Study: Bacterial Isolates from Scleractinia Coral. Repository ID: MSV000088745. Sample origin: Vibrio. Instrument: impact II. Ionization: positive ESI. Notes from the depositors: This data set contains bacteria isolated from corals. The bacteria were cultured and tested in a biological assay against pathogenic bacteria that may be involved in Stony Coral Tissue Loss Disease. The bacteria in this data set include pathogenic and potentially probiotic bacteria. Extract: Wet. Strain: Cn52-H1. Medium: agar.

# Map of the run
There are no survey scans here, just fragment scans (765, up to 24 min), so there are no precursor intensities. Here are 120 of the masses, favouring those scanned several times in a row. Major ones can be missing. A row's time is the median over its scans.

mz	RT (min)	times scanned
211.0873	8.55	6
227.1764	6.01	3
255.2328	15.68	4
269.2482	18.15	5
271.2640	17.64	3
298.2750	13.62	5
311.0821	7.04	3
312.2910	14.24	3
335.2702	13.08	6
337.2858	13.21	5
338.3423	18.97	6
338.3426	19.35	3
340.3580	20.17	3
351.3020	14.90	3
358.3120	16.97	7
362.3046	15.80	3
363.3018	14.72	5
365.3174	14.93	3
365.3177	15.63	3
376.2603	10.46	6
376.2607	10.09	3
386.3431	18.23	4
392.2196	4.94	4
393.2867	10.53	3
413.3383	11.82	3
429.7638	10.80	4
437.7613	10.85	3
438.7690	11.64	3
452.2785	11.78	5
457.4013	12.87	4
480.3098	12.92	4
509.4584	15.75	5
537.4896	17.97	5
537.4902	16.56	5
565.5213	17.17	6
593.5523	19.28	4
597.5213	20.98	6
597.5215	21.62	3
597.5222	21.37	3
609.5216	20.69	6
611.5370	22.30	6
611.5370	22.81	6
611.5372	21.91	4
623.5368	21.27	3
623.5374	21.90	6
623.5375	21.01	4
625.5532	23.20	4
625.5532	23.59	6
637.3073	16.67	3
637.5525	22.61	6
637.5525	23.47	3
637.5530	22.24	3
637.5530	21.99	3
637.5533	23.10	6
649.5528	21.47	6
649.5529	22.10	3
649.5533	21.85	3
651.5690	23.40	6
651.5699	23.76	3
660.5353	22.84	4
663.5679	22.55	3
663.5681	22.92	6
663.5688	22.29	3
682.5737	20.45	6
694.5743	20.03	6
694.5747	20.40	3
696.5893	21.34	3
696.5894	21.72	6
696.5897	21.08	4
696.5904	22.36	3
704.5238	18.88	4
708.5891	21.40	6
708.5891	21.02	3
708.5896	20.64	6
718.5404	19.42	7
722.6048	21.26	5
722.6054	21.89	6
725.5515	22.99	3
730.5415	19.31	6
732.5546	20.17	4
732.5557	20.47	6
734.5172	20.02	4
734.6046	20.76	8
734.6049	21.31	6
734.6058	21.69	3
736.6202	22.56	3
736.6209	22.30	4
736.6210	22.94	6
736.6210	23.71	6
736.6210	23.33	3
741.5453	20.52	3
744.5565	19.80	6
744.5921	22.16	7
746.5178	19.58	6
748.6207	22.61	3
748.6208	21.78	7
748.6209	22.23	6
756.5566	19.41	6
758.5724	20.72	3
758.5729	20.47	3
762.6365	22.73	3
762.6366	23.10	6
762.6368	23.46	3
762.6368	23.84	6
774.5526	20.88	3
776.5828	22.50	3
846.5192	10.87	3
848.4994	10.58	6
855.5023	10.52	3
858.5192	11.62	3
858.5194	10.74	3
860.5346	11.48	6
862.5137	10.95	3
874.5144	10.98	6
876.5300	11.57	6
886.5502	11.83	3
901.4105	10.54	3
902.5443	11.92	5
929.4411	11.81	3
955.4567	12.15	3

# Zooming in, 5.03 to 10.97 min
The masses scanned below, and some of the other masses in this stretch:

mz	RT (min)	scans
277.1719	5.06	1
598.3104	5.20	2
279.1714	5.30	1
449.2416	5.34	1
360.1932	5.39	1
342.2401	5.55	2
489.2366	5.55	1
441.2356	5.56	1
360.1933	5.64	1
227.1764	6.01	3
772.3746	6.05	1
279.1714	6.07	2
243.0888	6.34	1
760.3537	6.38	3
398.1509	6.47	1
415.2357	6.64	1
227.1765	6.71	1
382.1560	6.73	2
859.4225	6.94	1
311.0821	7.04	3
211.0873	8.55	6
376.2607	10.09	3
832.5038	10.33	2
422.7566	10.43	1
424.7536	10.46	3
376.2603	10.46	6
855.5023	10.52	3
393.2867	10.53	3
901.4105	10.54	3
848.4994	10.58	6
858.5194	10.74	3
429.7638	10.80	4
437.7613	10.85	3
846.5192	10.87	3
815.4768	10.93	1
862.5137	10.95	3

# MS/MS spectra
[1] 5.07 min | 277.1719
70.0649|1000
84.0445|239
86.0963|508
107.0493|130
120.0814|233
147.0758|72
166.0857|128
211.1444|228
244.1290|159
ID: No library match. Candidate ion formulas, none certain: C19H21N2+ 0.27. Fragments with one fitting formula: 120.0814 C8H10N+, 86.0963 C5H12N+, 70.0649 C4H8N+. Commonly read as 120.0814 (phenylalanine immonium), 86.0963 (leucine or isoleucine immonium), 70.0649 (proline immonium), though other structures fit.

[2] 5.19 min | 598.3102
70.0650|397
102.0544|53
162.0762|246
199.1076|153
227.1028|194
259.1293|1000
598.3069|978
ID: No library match. Formula: undetermined. Fragments with one fitting formula: 102.0544 C4H8NO2+, 70.0650 C4H8N+. Commonly read as 70.0650 (proline immonium), though other structures fit.

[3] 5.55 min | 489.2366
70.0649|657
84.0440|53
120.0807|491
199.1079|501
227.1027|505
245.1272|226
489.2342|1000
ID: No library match. Candidate ion formulas, none certain: C24H33N4O7+ 0.17. Fragments with one fitting formula: 120.0807 C8H10N+, 84.0440 C4H6NO+, 70.0649 C4H8N+. Commonly read as 120.0807 (phenylalanine immonium), 70.0649 (proline immonium), though other structures fit.

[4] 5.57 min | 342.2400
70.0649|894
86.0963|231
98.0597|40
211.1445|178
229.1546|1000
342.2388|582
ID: [M+H]+, C17H31N3O4, CCC(C)C(N)C(=O)N1CCCC1C(=O)NC(C(=O)O)C(C)CC, diprotin A [level 2] Stereochemistry is not determined.
Peak assignments:
  70.0649 C4H8N+
  86.0963 C5H12N+
  98.0597 C5H8NO+
  211.1445 C11H19N2O2+
  229.1546 C11H21N2O3+
  342.2388 precursor

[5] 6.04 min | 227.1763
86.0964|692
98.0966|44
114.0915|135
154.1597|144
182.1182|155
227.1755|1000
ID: Likely formula C12H22N2O2 ([M+H]+, ion C12H23N2O2+). Confidence 0.94.
Ranked candidates:
  Crotetamide, CC=CC(=O)N(CC)C(CC)C(=O)N(C)C as [M+H]+, p=0.38
  Cyclo-(Leu-Ile), CCC(C)C1N=C(O)C(CC(C)C)N=C1O as [M+H]+, p=0.06
  Leucylleucine, CC(C)CC(N)C(=O)NC(CC(C)C)C(=O)O as [M+H-H2O]+, p=0.05
  other, p=0.51
Peak assignments:
  86.0964 C5H12N+
  98.0966 C6H12N+
  114.0915 C6H12NO+
  154.1597 C10H20N+
  182.1182 C10H16NO2+
  227.1755 precursor

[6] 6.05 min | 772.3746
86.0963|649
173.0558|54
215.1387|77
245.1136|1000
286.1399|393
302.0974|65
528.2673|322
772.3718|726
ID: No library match. Formula: undetermined. Fragments with one fitting formula: 173.0558 C6H9N2O4+, 86.0963 C5H12N+. Commonly read as 86.0963 (leucine or isoleucine immonium), though other structures fit.

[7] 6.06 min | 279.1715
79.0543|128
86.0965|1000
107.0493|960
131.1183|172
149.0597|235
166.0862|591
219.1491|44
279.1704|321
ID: Likely formula C15H22N2O3 ([M+H]+, ion C15H23N2O3+). Confidence 0.95. Likely class: Carboxylic acids and derivatives.
Ranked candidates for C15H22N2O3 [M+H]+:
  H-Ile-Phe, CCC(C)C(N)C(=O)NC(Cc1ccccc1)C(=O)O, p=0.09
  H-Leu-Phe-OH, CC(C)CC(N)C(=O)NC(Cc1ccccc1)C(=O)O, p=0.03
  CCC(C)C(N)C(=O)NC(CC(=O)O)c1ccccc1, p=0.03
  other, p=0.85
Peak assignments:
  79.0543 C6H7+
  86.0965 C5H12N+
  107.0493 C7H7O+
  131.1183 C6H15N2O+
  149.0597 C9H9O2+
  166.0862 C9H12NO2+
  219.1491 C13H19N2O+
  279.1704 precursor

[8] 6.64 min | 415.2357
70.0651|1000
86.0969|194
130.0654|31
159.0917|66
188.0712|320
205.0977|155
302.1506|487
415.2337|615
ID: Likely formula C22H30N4O4 ([M+H]+, ion C22H31N4O4+). Confidence 0.99. Likely class: Carboxylic acids and derivatives.
Ranked candidates for C22H30N4O4 [M+H]+:
  CC(C)CC(N)C(=O)N1CCCC1C(=O)NC(Cc1c[nH]c2ccccc12)C(=O)O, p=0.17
  CCC(C)C(N)C(=O)N1CCCC1C(=O)NC(Cc1c[nH]c2ccccc12)C(=O)O, p=0.06
  other, p=0.77
Peak assignments:
  70.0651 C4H8N+
  86.0969 C5H12N+
  159.0917 C10H11N2+
  188.0712 C11H10NO2+
  205.0977 C11H13N2O2+
  302.1506 C16H20N3O3+
  415.2337 precursor

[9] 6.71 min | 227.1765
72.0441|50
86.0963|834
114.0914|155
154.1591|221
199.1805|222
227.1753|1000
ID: Tentatively Cyclo(L-leucyl-leucyl), CC(C)CC1NC(=O)C(CC(C)C)NC1=O or a related isomer (C12H22N2O2, [M+H]+). Confidence 0.52. Likely class: Carboxylic acids and derivatives.
Ranked candidates for C12H22N2O2 [M+H]+:
  Cyclo(L-leucyl-leucyl), CC(C)CC1NC(=O)C(CC(C)C)NC1=O, p=0.32
  Cyclo-(Leu-Ile), CCC(C)C1N=C(O)C(CC(C)C)N=C1O, p=0.04
  other, p=0.64
Peak assignments:
  72.0441 C3H6NO+
  86.0963 C5H12N+
  114.0914 C6H12NO+
  154.1591 C10H20N+
  199.1805 C11H23N2O+
  227.1753 precursor

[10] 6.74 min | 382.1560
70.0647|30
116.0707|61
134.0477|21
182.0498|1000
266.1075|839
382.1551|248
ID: Likely formula C16H23N5O4S ([M+H]+, ion C16H24N5O4S+). Confidence 0.93. Likely class: Purine nucleosides.
Ranked candidates for C16H23N5O4S [M+H]+:
  CSc1nc(NCC=C(C)CO)c2ncn(C3CC(O)C(CO)O3)c2n1 (in silico), p=0.20
  other, p=0.80
Peak assignments:
  116.0707 C5H10NO2+
  182.0498 C6H8N5S+
  266.1075 C11H16N5OS+
  382.1551 precursor

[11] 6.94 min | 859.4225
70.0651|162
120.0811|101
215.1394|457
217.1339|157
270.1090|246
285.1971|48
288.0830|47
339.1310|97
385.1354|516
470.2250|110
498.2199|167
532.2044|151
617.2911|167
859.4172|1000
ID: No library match. Formula: undetermined. Fragments with one fitting formula: 120.0811 C8H10N+, 70.0651 C4H8N+. Commonly read as 120.0811 (phenylalanine immonium), 70.0651 (proline immonium), though other structures fit.

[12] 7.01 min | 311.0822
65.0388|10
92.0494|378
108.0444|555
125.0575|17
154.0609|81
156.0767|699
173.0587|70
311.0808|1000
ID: [M+H]+, C12H14N4O4S, S(=O)(=O)(Nc1cc(OC)nc(OC)n1)c1ccc(N)cc1, Sulfadimethoxine [level 2] Isomers are not excluded.
Peak assignments:
  65.0388 C5H5+
  92.0494 C6H6N+ (*c1ccc(N)cc1)
  108.0444 C6H6NO+
  154.0609 C6H8N3O2+ (*Nc1cc(OC)nc(OC)n1)
  156.0767 C6H10N3O2+ (*Nc1cc(OC)nc(OC)n1)
  311.0808 precursor

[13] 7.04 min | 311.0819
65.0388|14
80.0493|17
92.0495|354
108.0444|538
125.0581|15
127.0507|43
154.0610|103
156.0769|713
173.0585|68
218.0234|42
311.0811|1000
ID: [M+H]+, C12H14N4O4S, COc1cc(NS(=O)(=O)c2ccc(N)cc2)nc(OC)n1, Sulfadimethoxine [level 2] Stereochemistry is not determined.
Peak assignments:
  65.0388 C5H5+
  80.0493 C5H6N+
  92.0495 C6H6N+ (*c1ccc(N)cc1)
  108.0444 C6H6NO+
  127.0507 C5H7N2O2+
  154.0610 C6H8N3O2+ (*Nc1cc(OC)nc(OC)n1)
  156.0769 C6H10N3O2+ (*Nc1cc(OC)nc(OC)n1)
  218.0234 C6H8N3O4S+ (*S(=O)(=O)Nc1cc(OC)nc(OC)n1)
  311.0811 precursor

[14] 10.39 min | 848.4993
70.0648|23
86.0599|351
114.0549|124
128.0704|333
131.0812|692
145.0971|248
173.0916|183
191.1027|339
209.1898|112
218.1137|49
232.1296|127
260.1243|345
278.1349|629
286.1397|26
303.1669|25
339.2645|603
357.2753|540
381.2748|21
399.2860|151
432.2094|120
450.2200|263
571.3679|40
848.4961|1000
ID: Likely formula C38H69N7O14 ([M+H]+, ion C38H70N7O14+). Confidence 0.90.
Ranked candidates for C38H69N7O14 [M+H]+:
  CCCCCCCCCCCC(O)CC(=O)NC(CCCN(O)C(C)=O)C(=O)NC(CCCN(O)C(C)=O)C(=O)NC(CO)C(=O)NC(CCCN(O)C(C)=O)C(=O)O (in silico), p=0.20
  other, p=0.80
Peak assignments:
  86.0599 C4H8NO+
  114.0549 C5H8NO2+
  128.0704 C6H10NO2+
  131.0812 C5H11N2O2+
  145.0971 C6H13N2O2+
  173.0916 C7H13N2O3+
  191.1027 C7H15N2O4+
  209.1898 C14H25O+
  339.2645 C19H35N2O3+
  848.4961 precursor

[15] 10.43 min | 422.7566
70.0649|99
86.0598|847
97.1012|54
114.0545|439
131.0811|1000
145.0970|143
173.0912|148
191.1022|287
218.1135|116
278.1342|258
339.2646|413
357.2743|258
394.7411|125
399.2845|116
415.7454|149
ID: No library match. Formula: undetermined. Fragments with one fitting formula: 173.0912 C7H13N2O3+, 145.0970 C6H13N2O2+, 131.0811 C5H11N2O2+, 114.0545 C5H8NO2+, 97.1012 C7H13+, 86.0598 C4H8NO+, 70.0649 C4H8N+.

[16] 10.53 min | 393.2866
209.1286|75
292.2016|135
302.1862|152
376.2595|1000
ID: [M+NH4]+ of C21H33N3O3; best candidate, uncertain: CC(C)(C)C(=O)Nc1cc(NC(=O)C(C)(C)C)cc(NC(=O)C(C)(C)C)c1. Confidence 0.65.
Ranked candidates for C21H33N3O3 [M+NH4]+:
  CC(C)(C)C(=O)Nc1cc(NC(=O)C(C)(C)C)cc(NC(=O)C(C)(C)C)c1, p=0.65
  N-[3,5-bis(2-methylbutanoylamino)phenyl]-2-methylbutanamide, CCC(C)C(=O)Nc1cc(NC(=O)C(C)CC)cc(NC(=O)C(C)CC)c1, p=0.05
  other, p=0.30
Peak assignments:
  209.1286 C11H17N2O2+
  292.2016 C16H26N3O2+
  302.1862 C19H26O3+•
  376.2595 C21H34N3O3+

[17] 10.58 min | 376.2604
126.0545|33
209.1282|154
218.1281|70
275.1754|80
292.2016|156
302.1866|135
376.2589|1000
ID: Appears at about the same time as scan 16, and together they fit one molecule, C21H33N3O3, as [M+NH4]+ there and [M+H]+ here. That would make the ion C21H34N3O3+.
Peak assignments:
  126.0545 C6H8NO2+
  209.1282 C11H17N2O2+
  218.1281 C12H16N3O+
  275.1754 C16H23N2O2+
  292.2016 C16H26N3O2+
  302.1866 C17H24N3O2+
  376.2589 precursor

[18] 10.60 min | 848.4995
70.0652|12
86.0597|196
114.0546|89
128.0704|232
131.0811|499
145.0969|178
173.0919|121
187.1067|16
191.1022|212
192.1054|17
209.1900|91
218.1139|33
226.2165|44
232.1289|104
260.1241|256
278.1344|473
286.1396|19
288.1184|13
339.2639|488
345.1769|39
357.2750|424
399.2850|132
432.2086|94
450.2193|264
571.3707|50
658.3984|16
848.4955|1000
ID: Likely formula C38H69N7O14 ([M+H]+, ion C38H70N7O14+). Confidence 0.90.
Ranked candidates for C38H69N7O14 [M+H]+:
  CCCCCCCCCCCC(O)CC(=O)NC(CCCN(O)C(C)=O)C(=O)NC(CCCN(O)C(C)=O)C(=O)NC(CO)C(=O)NC(CCCN(O)C(C)=O)C(=O)O (in silico), p=0.20
  other, p=0.80
Peak assignments:
  86.0597 C4H8NO+
  114.0546 C5H8NO2+
  128.0704 C6H10NO2+
  131.0811 C5H11N2O2+
  145.0969 C6H13N2O2+
  173.0919 C7H13N2O3+
  191.1022 C7H15N2O4+
  209.1900 C14H25O+
  226.2165 C14H28NO+
  232.1289 C9H18N3O4+
  339.2639 C19H35N2O3+
  848.4955 precursor

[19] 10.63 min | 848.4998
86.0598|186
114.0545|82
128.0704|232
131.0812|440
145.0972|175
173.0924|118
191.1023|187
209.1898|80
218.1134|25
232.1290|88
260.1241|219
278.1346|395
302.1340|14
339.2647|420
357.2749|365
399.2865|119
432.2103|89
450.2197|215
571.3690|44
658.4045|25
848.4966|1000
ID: Likely formula C38H69N7O14 ([M+H]+, ion C38H70N7O14+). Confidence 0.90.
Ranked candidates for C38H69N7O14 [M+H]+:
  CCCCCCCCCCCC(O)CC(=O)NC(CCCN(O)C(C)=O)C(=O)NC(CCCN(O)C(C)=O)C(=O)NC(CO)C(=O)NC(CCCN(O)C(C)=O)C(=O)O (in silico), p=0.20
  other, p=0.80
Peak assignments:
  86.0598 C4H8NO+
  114.0545 C5H8NO2+
  128.0704 C6H10NO2+
  131.0812 C5H11N2O2+
  145.0972 C6H13N2O2+
  173.0924 C7H13N2O3+
  191.1023 C7H15N2O4+
  209.1898 C14H25O+
  218.1134 C8H16N3O4+
  232.1290 C9H18N3O4+
  339.2647 C19H35N2O3+
  848.4966 precursor

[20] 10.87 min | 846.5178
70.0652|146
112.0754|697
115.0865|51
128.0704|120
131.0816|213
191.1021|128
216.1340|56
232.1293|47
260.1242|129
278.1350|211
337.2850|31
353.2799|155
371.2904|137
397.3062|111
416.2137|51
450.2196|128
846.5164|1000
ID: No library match. Formula: undetermined. Fragments with one fitting formula: 131.0816 C5H11N2O2+, 115.0865 C5H11N2O+, 70.0652 C4H8N+. Commonly read as 70.0652 (proline immonium), though other structures fit.

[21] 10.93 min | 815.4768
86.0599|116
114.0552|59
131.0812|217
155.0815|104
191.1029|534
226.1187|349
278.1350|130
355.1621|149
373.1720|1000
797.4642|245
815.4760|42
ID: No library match. Formula: undetermined. Neutral losses: H2O to 797.4642. Fragments with one fitting formula: 155.0815 C7H11N2O2+, 131.0812 C5H11N2O2+, 114.0552 C5H8NO2+, 86.0599 C4H8NO+.

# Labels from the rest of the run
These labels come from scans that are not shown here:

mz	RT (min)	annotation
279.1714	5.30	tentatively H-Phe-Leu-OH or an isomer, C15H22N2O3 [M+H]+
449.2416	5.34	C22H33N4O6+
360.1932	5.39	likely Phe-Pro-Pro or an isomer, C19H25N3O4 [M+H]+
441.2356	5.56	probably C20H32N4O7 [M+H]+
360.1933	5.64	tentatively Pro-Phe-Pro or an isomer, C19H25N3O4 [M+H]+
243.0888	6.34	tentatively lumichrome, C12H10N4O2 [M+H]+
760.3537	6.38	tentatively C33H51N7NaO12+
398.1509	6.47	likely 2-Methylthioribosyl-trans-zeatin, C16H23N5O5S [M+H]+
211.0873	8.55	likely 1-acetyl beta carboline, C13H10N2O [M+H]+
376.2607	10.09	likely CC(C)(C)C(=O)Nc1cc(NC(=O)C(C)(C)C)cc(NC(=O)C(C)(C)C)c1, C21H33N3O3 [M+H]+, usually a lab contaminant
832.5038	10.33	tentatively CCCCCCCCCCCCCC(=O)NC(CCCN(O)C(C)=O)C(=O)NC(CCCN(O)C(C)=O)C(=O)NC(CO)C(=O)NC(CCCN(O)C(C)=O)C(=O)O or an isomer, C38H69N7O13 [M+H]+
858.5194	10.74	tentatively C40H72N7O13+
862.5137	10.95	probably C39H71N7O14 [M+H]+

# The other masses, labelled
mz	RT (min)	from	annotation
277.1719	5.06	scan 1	not assigned
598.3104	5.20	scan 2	not assigned
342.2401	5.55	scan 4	putatively diprotin A or an isomer, C17H31N3O4 [M+H]+
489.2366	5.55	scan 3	not assigned
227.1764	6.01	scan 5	probably C12H22N2O2 [M+H]+
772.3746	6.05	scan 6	not assigned
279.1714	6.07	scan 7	probably C15H22N2O3 [M+H]+
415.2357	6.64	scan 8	probably C22H30N4O4 [M+H]+
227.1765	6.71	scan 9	tentatively Cyclo(L-leucyl-leucyl) or an isomer, C12H22N2O2 [M+H]+
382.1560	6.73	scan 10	probably C16H23N5O4S [M+H]+
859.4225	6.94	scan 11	not assigned
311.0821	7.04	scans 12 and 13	putatively Sulfadimethoxine, C12H14N4O4S [M+H]+, often an added standard
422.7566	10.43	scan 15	not assigned
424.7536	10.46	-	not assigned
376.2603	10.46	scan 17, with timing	probably [M+H]+ of the molecule that gives 393.2867 (C21H33N3O3), usually a lab contaminant
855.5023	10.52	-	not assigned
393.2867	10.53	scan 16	tentatively CC(C)(C)C(=O)Nc1cc(NC(=O)C(C)(C)C)cc(NC(=O)C(C)(C)C)c1, C21H33N3O3 [M+NH4]+, usually a lab contaminant
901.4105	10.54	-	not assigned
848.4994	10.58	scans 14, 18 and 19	probably C38H69N7O14 [M+H]+
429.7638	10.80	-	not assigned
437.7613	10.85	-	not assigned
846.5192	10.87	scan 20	not assigned
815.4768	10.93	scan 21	not assigned

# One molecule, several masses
- At 10.53 min, 2 masses probably come from one molecule, tentatively CC(C)(C)C(=O)Nc1cc(NC(=O)C(C)(C)C)cc(NC(=O)C(C)(C)C)c1 (C21H33N3O3), usually a lab contaminant: 393.2867 [M+NH4]+ and 376.2603 [M+H]+.